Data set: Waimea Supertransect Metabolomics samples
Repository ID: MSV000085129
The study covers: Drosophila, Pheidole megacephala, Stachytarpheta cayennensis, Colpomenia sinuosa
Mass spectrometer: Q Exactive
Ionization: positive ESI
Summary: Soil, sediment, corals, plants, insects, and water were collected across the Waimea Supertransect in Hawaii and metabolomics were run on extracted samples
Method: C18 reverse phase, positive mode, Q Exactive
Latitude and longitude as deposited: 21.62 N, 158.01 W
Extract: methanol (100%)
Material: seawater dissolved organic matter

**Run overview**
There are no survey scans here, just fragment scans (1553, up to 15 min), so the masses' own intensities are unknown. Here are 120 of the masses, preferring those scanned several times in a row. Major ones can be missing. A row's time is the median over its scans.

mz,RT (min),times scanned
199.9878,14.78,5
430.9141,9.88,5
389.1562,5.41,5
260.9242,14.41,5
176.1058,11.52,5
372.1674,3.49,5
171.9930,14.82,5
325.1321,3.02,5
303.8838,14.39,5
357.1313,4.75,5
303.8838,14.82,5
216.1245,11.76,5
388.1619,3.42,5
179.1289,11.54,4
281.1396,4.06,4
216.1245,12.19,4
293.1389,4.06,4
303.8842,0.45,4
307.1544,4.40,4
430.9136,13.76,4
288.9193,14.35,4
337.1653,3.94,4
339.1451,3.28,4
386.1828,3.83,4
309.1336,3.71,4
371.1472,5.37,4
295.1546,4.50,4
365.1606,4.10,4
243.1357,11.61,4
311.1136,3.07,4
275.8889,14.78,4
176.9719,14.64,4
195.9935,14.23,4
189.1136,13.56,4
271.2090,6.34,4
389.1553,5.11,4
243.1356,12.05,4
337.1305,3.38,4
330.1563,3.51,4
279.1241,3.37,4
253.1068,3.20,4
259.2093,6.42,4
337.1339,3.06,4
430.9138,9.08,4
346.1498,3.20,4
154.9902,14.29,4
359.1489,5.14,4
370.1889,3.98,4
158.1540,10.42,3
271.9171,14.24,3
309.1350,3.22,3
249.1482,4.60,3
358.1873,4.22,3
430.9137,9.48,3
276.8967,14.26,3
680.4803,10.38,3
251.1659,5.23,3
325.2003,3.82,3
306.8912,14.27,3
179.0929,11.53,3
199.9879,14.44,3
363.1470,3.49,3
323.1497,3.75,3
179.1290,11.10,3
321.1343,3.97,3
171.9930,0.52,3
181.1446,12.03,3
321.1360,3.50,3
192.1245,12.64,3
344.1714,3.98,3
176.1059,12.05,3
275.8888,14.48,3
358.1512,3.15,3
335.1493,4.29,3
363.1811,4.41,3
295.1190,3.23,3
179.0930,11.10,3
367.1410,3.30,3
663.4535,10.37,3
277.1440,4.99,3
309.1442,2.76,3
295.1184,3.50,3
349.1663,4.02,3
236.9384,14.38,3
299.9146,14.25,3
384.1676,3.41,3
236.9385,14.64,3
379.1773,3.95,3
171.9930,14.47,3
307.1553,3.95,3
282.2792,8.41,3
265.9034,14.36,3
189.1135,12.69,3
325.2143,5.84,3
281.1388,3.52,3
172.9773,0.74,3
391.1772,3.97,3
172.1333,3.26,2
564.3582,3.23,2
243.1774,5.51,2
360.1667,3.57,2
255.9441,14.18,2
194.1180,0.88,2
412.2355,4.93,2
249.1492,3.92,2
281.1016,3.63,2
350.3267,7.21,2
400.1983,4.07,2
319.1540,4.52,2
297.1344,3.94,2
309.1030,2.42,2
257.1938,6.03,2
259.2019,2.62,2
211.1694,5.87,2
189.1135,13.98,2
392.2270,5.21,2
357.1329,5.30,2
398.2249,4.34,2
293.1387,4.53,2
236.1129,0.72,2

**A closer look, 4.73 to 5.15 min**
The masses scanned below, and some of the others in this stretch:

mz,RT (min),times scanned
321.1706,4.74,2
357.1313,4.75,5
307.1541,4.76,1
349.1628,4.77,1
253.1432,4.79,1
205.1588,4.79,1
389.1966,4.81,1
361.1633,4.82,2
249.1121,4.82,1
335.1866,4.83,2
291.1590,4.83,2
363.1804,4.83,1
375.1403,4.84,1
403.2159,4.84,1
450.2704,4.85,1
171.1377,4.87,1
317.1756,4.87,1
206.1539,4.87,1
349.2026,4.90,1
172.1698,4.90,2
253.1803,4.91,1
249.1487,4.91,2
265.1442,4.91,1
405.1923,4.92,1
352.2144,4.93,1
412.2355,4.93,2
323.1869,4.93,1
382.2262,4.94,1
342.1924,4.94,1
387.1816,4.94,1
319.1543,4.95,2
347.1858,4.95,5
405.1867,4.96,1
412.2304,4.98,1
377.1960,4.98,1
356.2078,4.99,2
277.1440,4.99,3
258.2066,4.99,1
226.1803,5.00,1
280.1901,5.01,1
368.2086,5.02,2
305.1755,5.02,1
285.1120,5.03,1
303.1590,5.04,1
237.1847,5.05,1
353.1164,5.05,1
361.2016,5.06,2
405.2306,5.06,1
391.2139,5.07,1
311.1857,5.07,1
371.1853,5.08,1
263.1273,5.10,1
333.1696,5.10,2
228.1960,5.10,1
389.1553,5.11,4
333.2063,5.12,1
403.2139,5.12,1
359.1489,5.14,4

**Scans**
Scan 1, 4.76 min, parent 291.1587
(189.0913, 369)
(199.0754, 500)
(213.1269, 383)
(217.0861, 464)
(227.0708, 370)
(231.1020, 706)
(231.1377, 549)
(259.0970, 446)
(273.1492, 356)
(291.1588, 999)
The ion is C17H23O4+.
Peaks: 291.1588 C17H23O4+ (precursor) | 273.1492 C17H21O3+ | 231.1020 C14H15O3+ | 217.0861 C13H13O3+ | 189.0913 C12H13O2+

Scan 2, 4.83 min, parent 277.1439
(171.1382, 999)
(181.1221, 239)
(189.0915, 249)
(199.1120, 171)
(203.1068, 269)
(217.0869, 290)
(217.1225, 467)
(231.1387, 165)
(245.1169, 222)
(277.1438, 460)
The ion is C16H21O4+.
Peaks: 277.1438 C16H21O4+ (precursor) | 231.1387 C15H19O2+ | 217.1225 C14H17O2+ | 217.0869 C13H13O3+ | 203.1068 C13H15O2+ | 199.1120 C14H15O+ | 189.0915 C12H13O2+ | 181.1221 C11H17O2+

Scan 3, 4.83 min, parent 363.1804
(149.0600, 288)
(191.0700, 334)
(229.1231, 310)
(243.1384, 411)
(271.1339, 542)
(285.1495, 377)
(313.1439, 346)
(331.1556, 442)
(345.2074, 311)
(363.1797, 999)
The ion is C20H27O6+.
Peaks: 363.1797 C20H27O6+ (precursor) | 331.1556 C19H23O5+ | 313.1439 C19H21O4+ | 285.1495 C18H21O3+ | 271.1339 C17H19O3+ | 243.1384 C16H19O2+ | 229.1231 C15H17O2+ | 191.0700 C11H11O3+ | 149.0600 C9H9O2+

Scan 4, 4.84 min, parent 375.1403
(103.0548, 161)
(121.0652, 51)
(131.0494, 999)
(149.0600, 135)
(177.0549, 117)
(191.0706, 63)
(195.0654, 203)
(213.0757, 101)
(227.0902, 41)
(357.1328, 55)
Tentative composition C18H24NaO7+. Another ion of the same compound would help confirm this.
Peaks: 357.1328 C18H22NaO6+ | 227.0902 C9H16NaO5+ | 213.0757 C10H13O5+ | 195.0654 C10H11O4+ | 191.0706 C11H11O3+ | 177.0549 C10H9O3+ | 149.0600 C9H9O2+ | 131.0494 C9H7O+ | 121.0652 C8H9O+ | 103.0548 C8H7+

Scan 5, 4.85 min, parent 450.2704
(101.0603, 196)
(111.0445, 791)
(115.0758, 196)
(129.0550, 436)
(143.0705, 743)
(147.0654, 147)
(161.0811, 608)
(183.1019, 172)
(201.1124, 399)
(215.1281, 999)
Likely formula C21H36O9 ([M+NH4]+, ion C21H40NO9+).
Peaks: 215.1281 C11H19O4+ | 201.1124 C10H17O4+ | 183.1019 C10H15O3+ | 161.0811 C7H13O4+ | 147.0654 C6H11O4+ | 143.0705 C7H11O3+ | 129.0550 C6H9O3+ | 115.0758 C6H11O2+ | 111.0445 C6H7O2+ | 101.0603 C5H9O2+

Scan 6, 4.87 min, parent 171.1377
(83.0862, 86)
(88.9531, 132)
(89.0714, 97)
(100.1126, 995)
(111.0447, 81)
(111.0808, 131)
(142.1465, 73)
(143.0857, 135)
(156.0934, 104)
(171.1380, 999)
Likely formula C10H18O2 ([M+H]+, ion C10H19O2+).

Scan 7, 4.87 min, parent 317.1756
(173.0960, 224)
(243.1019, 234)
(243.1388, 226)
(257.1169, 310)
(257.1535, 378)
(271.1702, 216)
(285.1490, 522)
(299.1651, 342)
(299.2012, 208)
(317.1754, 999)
The ion is C19H25O4+.
Peaks: 317.1754 C19H25O4+ (precursor) | 299.1651 C19H23O3+ | 285.1490 C18H21O3+ | 271.1702 C18H23O2+ | 257.1535 C17H21O2+ | 243.1388 C16H19O2+ | 243.1019 C15H15O3+ | 173.0960 C12H13O+

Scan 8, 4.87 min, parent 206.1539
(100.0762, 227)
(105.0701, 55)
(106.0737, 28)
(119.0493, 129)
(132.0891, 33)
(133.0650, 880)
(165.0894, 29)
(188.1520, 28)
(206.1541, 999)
Likely formula C13H19NO ([M+H]+, ion C13H20NO+). Class: Benzene and substituted derivatives.
Peaks: 206.1541 C13H20NO+ (precursor) | 133.0650 C9H9O+ | 119.0493 C8H7O+ | 105.0701 C8H9+ | 100.0762 C5H10NO+

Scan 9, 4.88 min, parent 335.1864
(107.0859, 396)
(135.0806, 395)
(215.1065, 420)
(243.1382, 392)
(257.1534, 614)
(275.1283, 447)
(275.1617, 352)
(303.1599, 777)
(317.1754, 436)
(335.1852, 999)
The ion is C19H27O5+.
Peaks: 335.1852 C19H27O5+ (precursor) | 317.1754 C19H25O4+ | 303.1599 C18H23O4+ | 275.1283 C16H19O4+ | 243.1382 C16H19O2+ | 215.1065 C14H15O2+ | 135.0806 C9H11O+ | 107.0859 C8H11+

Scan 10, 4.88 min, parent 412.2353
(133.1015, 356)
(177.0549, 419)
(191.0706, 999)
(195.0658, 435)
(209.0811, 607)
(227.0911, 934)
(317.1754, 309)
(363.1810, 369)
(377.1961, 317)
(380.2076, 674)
Small ions: 133.1015 C10H13+.

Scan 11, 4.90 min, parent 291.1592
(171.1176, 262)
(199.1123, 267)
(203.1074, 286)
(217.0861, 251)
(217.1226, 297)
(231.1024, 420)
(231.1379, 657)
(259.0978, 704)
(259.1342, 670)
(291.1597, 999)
The ion is C17H23O4+.
Peaks: 291.1597 C17H23O4+ (precursor) | 259.1342 C16H19O3+ | 231.1379 C15H19O2+ | 231.1024 C14H15O3+ | 217.1226 C14H17O2+ | 217.0861 C13H13O3+ | 203.1074 C13H15O2+ | 199.1123 C14H15O+ | 171.1176 C13H15+

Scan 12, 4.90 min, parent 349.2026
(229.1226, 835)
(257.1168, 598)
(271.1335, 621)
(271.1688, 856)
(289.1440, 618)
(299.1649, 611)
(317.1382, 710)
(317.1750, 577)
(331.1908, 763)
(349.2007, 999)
The ion is C20H29O5+.
Peaks: 349.2007 C20H29O5+ (precursor) | 331.1908 C20H27O4+ | 317.1750 C19H25O4+ | 299.1649 C19H23O3+ | 289.1440 C17H21O4+ | 271.1335 C17H19O3+ | 229.1226 C15H17O2+

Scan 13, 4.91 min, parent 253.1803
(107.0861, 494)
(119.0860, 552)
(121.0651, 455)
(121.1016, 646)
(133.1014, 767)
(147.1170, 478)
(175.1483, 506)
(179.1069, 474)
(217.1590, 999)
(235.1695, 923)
The ion is C15H25O3+.
Peaks: 235.1695 C15H23O2+ | 217.1590 C15H21O+ | 179.1069 C11H15O2+ | 175.1483 C13H19+ | 147.1170 C11H15+ | 133.1014 C10H13+ | 121.1016 C9H13+ | 121.0651 C8H9O+ | 119.0860 C9H11+ | 107.0861 C8H11+

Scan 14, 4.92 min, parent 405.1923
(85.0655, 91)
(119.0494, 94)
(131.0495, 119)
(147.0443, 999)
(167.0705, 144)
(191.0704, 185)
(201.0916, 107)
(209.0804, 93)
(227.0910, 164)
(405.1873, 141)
[M+H]+ of C22H28O7; best candidate, uncertain: Fragransin B2, COc1cc(C2OC(c3cc(OC)c(O)c(OC)c3)C(C)C2C)cc(OC)c1O. A better scan would help confirm this.
Candidates for C22H28O7 [M+H]+, with the chance of each: Fragransin B2, COc1cc(C2OC(c3cc(OC)c(O)c(OC)c3)C(C)C2C)cc(OC)c1O, p=0.61 | other, p=0.39
Peaks: 201.0916 C13H13O2+ | 191.0704 C11H11O3+ | 167.0705 C9H11O3+ | 147.0443 C9H7O2+ | 131.0495 C9H7O+ | 119.0494 C8H7O+ | 85.0655 C5H9O+

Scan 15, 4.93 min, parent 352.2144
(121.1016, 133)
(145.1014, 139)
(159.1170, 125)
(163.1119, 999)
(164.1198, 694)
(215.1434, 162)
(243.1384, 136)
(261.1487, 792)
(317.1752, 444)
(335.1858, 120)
Likely calcium adduct ion: CaC15H36O6+.

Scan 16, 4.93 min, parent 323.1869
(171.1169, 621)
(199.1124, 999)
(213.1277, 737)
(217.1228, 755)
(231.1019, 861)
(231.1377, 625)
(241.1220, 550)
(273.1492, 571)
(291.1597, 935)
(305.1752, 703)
Tentative composition C18H27O5+.
Peaks: 305.1752 C18H25O4+ | 291.1597 C17H23O4+ | 273.1492 C17H21O3+ | 217.1228 C14H17O2+ | 213.1277 C15H17O+ | 171.1169 C13H15+

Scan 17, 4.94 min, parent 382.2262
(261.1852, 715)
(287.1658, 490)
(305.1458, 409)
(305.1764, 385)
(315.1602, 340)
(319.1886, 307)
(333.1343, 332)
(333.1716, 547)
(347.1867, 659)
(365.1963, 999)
No annotation.

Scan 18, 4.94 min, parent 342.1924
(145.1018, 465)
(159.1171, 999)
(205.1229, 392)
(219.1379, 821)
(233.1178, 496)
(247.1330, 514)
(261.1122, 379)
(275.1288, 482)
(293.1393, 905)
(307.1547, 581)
Likely formula C17H24O6 ([M+NH4]+, ion C17H28NO6+).
Peaks: 307.1547 C17H23O5+ | 293.1393 C16H21O5+ | 275.1288 C16H19O4+ | 261.1122 C15H17O4+ | 247.1330 C15H19O3+ | 233.1178 C14H17O3+ | 219.1379 C14H19O2+ | 205.1229 C13H17O2+ | 159.1171 C12H15+ | 145.1018 C11H13+

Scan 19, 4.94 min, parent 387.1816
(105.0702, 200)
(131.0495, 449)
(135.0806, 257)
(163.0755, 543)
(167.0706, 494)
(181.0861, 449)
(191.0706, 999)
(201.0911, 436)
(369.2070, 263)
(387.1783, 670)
Ranked ion formulas (unconfirmed): C22H27O6+, score 0.54; C20H24FN4O3+, score 0.09. Under C22H27O6+: fragments: 201.0911 C13H13O2+, 191.0706 C11H11O3+, 181.0861 C10H13O3+, 167.0706 C9H11O3+, 163.0755 C10H11O2+, 135.0806 C9H11O+, 131.0495 C9H7O+, 105.0702 C8H9+.

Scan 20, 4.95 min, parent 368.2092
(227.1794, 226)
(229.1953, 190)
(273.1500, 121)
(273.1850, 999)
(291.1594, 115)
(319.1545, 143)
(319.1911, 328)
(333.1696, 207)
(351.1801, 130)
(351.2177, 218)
Unknown.

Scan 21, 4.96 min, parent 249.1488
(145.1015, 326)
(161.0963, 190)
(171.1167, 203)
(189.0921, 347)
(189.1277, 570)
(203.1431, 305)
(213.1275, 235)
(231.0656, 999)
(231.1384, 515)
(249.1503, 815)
Likely formula C15H20O3 ([M+H]+, ion C15H21O3+).
Peaks: 249.1503 C15H21O3+ (precursor) | 231.1384 C15H19O2+ | 213.1275 C15H17O+ | 203.1431 C14H19O+ | 189.1277 C13H17O+ | 189.0921 C12H13O2+ | 171.1167 C13H15+ | 161.0963 C11H13O+ | 145.1015 C11H13+

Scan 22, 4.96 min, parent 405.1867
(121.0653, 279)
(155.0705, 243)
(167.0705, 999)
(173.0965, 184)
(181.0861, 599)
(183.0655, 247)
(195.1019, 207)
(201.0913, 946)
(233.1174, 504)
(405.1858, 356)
Tentative composition C20H30NaO7+. Another ion of the same compound would help confirm this.
Peaks: 405.1858 C20H30NaO7+ (precursor) | 233.1174 C14H17O3+ | 201.0913 C13H13O2+ | 195.1019 C11H15O3+ | 183.0655 C9H11O4+ | 181.0861 C10H13O3+ | 173.0965 C12H13O+ | 167.0705 C9H11O3+ | 155.0705 C8H11O3+ | 121.0653 C8H9O+

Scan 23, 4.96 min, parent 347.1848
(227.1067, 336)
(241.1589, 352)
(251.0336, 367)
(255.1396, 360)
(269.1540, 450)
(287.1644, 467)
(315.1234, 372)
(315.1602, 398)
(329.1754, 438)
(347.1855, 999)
The ion is C20H27O5+.
Peaks: 347.1855 C20H27O5+ (precursor) | 329.1754 C20H25O4+ | 315.1602 C19H23O4+ | 287.1644 C18H23O3+ | 269.1540 C18H21O2+ | 255.1396 C17H19O2+ | 241.1589 C17H21O+ | 227.1067 C15H15O2+

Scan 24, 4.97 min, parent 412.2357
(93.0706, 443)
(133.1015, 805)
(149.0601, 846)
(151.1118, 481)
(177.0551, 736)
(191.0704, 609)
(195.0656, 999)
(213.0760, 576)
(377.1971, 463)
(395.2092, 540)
Ranked ion formulas (unconfirmed): C20H35N3O4P+, score 0.16. Small ions: 133.1015 C10H13+, 93.0706 C7H9+.

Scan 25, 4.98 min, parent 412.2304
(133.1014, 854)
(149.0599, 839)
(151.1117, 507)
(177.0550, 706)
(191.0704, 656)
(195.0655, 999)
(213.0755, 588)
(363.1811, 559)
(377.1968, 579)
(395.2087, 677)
Tentative composition C19H35NNaO7+. Another ion of the same compound would help confirm this.
Peaks: 213.0755 C10H13O5+ | 195.0655 C10H11O4+ | 191.0704 C11H11O3+ | 177.0550 C10H9O3+ | 151.1117 C10H15O+ | 149.0599 C9H9O2+ | 133.1014 C10H13+

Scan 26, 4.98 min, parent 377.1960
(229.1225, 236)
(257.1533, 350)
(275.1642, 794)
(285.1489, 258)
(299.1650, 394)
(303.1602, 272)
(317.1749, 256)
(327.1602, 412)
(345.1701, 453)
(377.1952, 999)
The ion is C21H29O6+.
Peaks: 377.1952 C21H29O6+ (precursor) | 345.1701 C20H25O5+ | 327.1602 C20H23O4+ | 317.1749 C19H25O4+ | 303.1602 C18H23O4+ | 299.1650 C19H23O3+ | 285.1489 C18H21O3+ | 275.1642 C17H23O3+ | 229.1225 C15H17O2+

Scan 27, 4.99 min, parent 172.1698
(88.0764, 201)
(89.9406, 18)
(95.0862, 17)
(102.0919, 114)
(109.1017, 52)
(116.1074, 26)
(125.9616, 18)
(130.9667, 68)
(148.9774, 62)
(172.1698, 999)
Likely formula C10H21NO ([M+H]+, ion C10H22NO+).
Candidates for C10H21NO [M+H]+, with the chance of each: Decanamide, CCCCCCCCCC(N)=O, p=0.12 | N,N-Dimethyloctanamide, CCCCCCCC(=O)N(C)C, p=0.07 | other, p=0.81
Peaks: 172.1698 C10H22NO+ (precursor) | 116.1074 C6H14NO+ | 109.1017 C8H13+ | 102.0919 C5H12NO+ | 95.0862 C7H11+ | 88.0764 C4H10NO+

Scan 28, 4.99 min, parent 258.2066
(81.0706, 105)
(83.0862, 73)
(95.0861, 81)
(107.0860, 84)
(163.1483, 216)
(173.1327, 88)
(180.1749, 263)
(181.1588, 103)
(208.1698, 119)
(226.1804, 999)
Likely formula C14H27NO3 ([M+H]+, ion C14H28NO3+). Class: Fatty Acyls.
Candidates for C14H27NO3 [M+H]+, with the chance of each: COC(=O)CCCCCCCCCCCC(N)=O (in silico), p=0.09 | 14-amino-14-oxotetradecanoic acid, NC(=O)CCCCCCCCCCCCC(=O)O (in silico), p=0.03 | other, p=0.88
Peaks: 226.1804 C13H24NO2+ | 208.1698 C13H22NO+ | 181.1588 C12H21O+ | 180.1749 C12H22N+ | 173.1327 C13H17+ | 163.1483 C12H19+ | 107.0860 C8H11+ | 95.0861 C7H11+ | 83.0862 C6H11+ | 81.0706 C6H9+

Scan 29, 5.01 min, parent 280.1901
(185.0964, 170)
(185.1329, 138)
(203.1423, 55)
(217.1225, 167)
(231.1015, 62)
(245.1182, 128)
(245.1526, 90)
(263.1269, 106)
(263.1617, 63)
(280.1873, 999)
Ranked ion formulas (unconfirmed): C16H26NO3+, score 0.31. Losses from the precursor: H2O + NH3 to 245.1526.

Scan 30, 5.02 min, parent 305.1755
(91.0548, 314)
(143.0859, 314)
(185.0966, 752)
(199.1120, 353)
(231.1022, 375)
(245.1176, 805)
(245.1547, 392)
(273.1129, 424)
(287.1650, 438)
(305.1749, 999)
The ion is C18H25O4+.
Peaks: 305.1749 C18H25O4+ (precursor) | 287.1650 C18H23O3+ | 245.1547 C16H21O2+ | 245.1176 C15H17O3+ | 231.1022 C14H15O3+ | 199.1120 C14H15O+ | 185.0966 C13H13O+ | 143.0859 C11H11+ | 91.0548 C7H7+

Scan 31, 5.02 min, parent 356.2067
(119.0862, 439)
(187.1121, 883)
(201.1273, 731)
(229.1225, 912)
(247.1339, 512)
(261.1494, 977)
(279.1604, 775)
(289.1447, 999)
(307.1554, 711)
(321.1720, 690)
The ion is C18H30NO6+.
Peaks: 321.1720 C18H25O5+ | 307.1554 C17H23O5+ | 289.1447 C17H21O4+ | 279.1604 C16H23O4+ | 261.1494 C16H21O3+ | 247.1339 C15H19O3+ | 229.1225 C15H17O2+ | 187.1121 C13H15O+ | 119.0862 C9H11+

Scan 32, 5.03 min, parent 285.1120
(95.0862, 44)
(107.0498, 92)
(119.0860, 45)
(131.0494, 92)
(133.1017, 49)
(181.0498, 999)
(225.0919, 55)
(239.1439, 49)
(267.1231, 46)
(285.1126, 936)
The ion is C17H17O4+.
Peaks: 285.1126 C17H17O4+ (precursor) | 225.0919 C15H13O2+ | 181.0498 C9H9O4+ | 133.1017 C10H13+ | 131.0494 C9H7O+ | 119.0860 C9H11+ | 107.0498 C7H7O+ | 95.0862 C7H11+

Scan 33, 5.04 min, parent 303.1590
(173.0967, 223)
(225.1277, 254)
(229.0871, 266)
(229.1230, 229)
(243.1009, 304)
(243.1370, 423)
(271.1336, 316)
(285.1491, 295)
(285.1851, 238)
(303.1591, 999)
The ion is C18H23O4+.
Peaks: 303.1591 C18H23O4+ (precursor) | 285.1491 C18H21O3+ | 271.1336 C17H19O3+ | 229.1230 C15H17O2+ | 229.0871 C14H13O3+ | 225.1277 C16H17O+ | 173.0967 C12H13O+

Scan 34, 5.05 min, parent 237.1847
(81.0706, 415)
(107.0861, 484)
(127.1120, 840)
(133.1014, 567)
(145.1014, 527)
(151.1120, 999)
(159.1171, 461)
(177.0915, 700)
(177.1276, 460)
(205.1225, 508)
Likely formula C15H24O2 ([M+H]+, ion C15H25O2+).
Peaks: 177.1276 C12H17O+ | 159.1171 C12H15+ | 151.1120 C10H15O+ | 133.1014 C10H13+ | 127.1120 C8H15O+ | 107.0861 C8H11+ | 81.0706 C6H9+

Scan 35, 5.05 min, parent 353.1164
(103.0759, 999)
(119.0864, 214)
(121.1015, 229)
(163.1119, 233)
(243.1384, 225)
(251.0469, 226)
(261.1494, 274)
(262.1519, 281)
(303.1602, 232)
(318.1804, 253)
Tentative composition C17H22O6P+. A better scan would help confirm this.
Candidates for C17H21O6P [M+H]+, with the chance of each: COCCOCCOP(=O)(Oc1ccccc1)Oc1ccccc1 (in silico), p=0.12 | other, p=0.88
Peaks: 261.1494 C16H21O3+ | 251.0469 C12H12O4P+ | 243.1384 C16H19O2+ | 163.1119 C11H15O+ | 121.1015 C9H13+ | 119.0864 C9H11+ | 103.0759 C5H11O2+

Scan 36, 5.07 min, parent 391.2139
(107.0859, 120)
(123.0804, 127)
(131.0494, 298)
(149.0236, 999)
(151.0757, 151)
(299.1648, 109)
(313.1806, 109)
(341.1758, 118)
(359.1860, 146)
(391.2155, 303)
Ranked ion formulas (unconfirmed): C21H32N2O3P+, score 0.16. Small ions: 107.0859 C8H11+.

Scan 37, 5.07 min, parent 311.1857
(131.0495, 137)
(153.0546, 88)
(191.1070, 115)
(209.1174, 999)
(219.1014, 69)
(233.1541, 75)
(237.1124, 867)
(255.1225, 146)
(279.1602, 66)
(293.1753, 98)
Tentative composition C17H27O5+.
Peaks: 293.1753 C17H25O4+ | 279.1602 C16H23O4+ | 255.1225 C13H19O5+ | 237.1124 C13H17O4+ | 233.1541 C15H21O2+ | 209.1174 C12H17O3+ | 191.1070 C12H15O2+ | 153.0546 C8H9O3+ | 131.0495 C9H7O+

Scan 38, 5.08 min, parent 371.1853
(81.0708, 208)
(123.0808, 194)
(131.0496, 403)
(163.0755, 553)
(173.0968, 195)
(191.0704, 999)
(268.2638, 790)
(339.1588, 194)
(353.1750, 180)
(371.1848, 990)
The ion is C22H27O5+.
Candidates for C22H28O6 [M+H-H2O]+, with the chance of each: Quassin, COC1=CC(C)C2CC3OC(=O)CC4C(C)=C(OC)C(=O)C(C2(C)C1=O)C34C, p=0.25 | other, p=0.75
Peaks: 371.1848 C22H27O5+ (precursor) | 353.1750 C22H25O4+ | 191.0704 C11H11O3+ | 173.0968 C12H13O+ | 163.0755 C10H11O2+ | 131.0496 C9H7O+ | 123.0808 C8H11O+ | 81.0708 C6H9+

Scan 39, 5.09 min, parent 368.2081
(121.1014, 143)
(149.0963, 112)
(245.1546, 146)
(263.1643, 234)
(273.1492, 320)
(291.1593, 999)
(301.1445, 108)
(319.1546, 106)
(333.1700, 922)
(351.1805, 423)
Likely formula C19H26O6 ([M+NH4]+, ion C19H30NO6+).
Peaks: 351.1805 C19H27O6+ | 333.1700 C19H25O5+ | 319.1546 C18H23O5+ | 301.1445 C18H21O4+ | 291.1593 C17H23O4+ | 273.1492 C17H21O3+ | 263.1643 C16H23O3+ | 245.1546 C16H21O2+ | 149.0963 C10H13O+ | 121.1014 C9H13+

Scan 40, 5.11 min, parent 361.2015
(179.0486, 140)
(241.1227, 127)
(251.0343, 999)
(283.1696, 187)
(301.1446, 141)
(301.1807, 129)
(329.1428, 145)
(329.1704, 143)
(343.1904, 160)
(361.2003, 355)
Tentative composition C21H29O5+.

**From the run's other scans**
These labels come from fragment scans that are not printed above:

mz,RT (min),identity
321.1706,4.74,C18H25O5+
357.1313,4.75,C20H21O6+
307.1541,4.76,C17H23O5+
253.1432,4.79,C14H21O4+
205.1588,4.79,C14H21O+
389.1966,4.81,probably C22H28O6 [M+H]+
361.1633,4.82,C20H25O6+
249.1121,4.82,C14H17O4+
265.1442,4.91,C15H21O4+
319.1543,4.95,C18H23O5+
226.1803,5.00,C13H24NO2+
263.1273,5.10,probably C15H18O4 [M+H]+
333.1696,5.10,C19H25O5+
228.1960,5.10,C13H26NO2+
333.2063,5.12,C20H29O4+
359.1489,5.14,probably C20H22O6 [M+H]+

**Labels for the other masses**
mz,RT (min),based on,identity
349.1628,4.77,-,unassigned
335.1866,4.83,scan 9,C19H27O5+
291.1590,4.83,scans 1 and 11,C17H23O4+
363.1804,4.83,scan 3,C20H27O6+
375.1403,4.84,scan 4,tentatively C18H24NaO7+
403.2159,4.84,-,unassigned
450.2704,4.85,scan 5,probably C21H36O9 [M+NH4]+
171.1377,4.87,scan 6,probably C10H18O2 [M+H]+
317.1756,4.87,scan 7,C19H25O4+
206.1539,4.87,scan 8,probably C13H19NO [M+H]+
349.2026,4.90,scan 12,C20H29O5+
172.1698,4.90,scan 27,probably C10H21NO [M+H]+
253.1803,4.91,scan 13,C15H25O3+
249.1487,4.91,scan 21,probably C15H20O3 [M+H]+
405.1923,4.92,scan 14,"tentatively Fragransin B2, C22H28O7 [M+H]+"
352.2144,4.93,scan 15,probably a calcium adduct ion
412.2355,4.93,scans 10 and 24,unassigned
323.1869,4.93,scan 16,tentatively C18H27O5+
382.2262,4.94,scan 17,unassigned
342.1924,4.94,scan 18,probably C17H24O6 [M+NH4]+
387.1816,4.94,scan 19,unassigned
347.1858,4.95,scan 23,C20H27O5+
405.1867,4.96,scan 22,tentatively C20H30NaO7+
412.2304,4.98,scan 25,tentatively C19H35NNaO7+
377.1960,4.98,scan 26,C21H29O6+
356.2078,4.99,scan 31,C18H30NO6+
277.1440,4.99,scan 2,C16H21O4+
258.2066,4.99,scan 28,probably C14H27NO3 [M+H]+
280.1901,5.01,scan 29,unassigned
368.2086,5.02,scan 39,probably C19H26O6 [M+NH4]+
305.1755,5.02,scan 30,C18H25O4+
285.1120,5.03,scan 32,C17H17O4+
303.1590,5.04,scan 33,C18H23O4+
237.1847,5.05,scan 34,probably C15H24O2 [M+H]+
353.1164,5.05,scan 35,tentatively C17H22O6P+
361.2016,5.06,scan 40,tentatively C21H29O5+
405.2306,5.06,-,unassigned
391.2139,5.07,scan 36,unassigned
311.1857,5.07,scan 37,tentatively C17H27O5+
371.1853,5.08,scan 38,C22H27O5+
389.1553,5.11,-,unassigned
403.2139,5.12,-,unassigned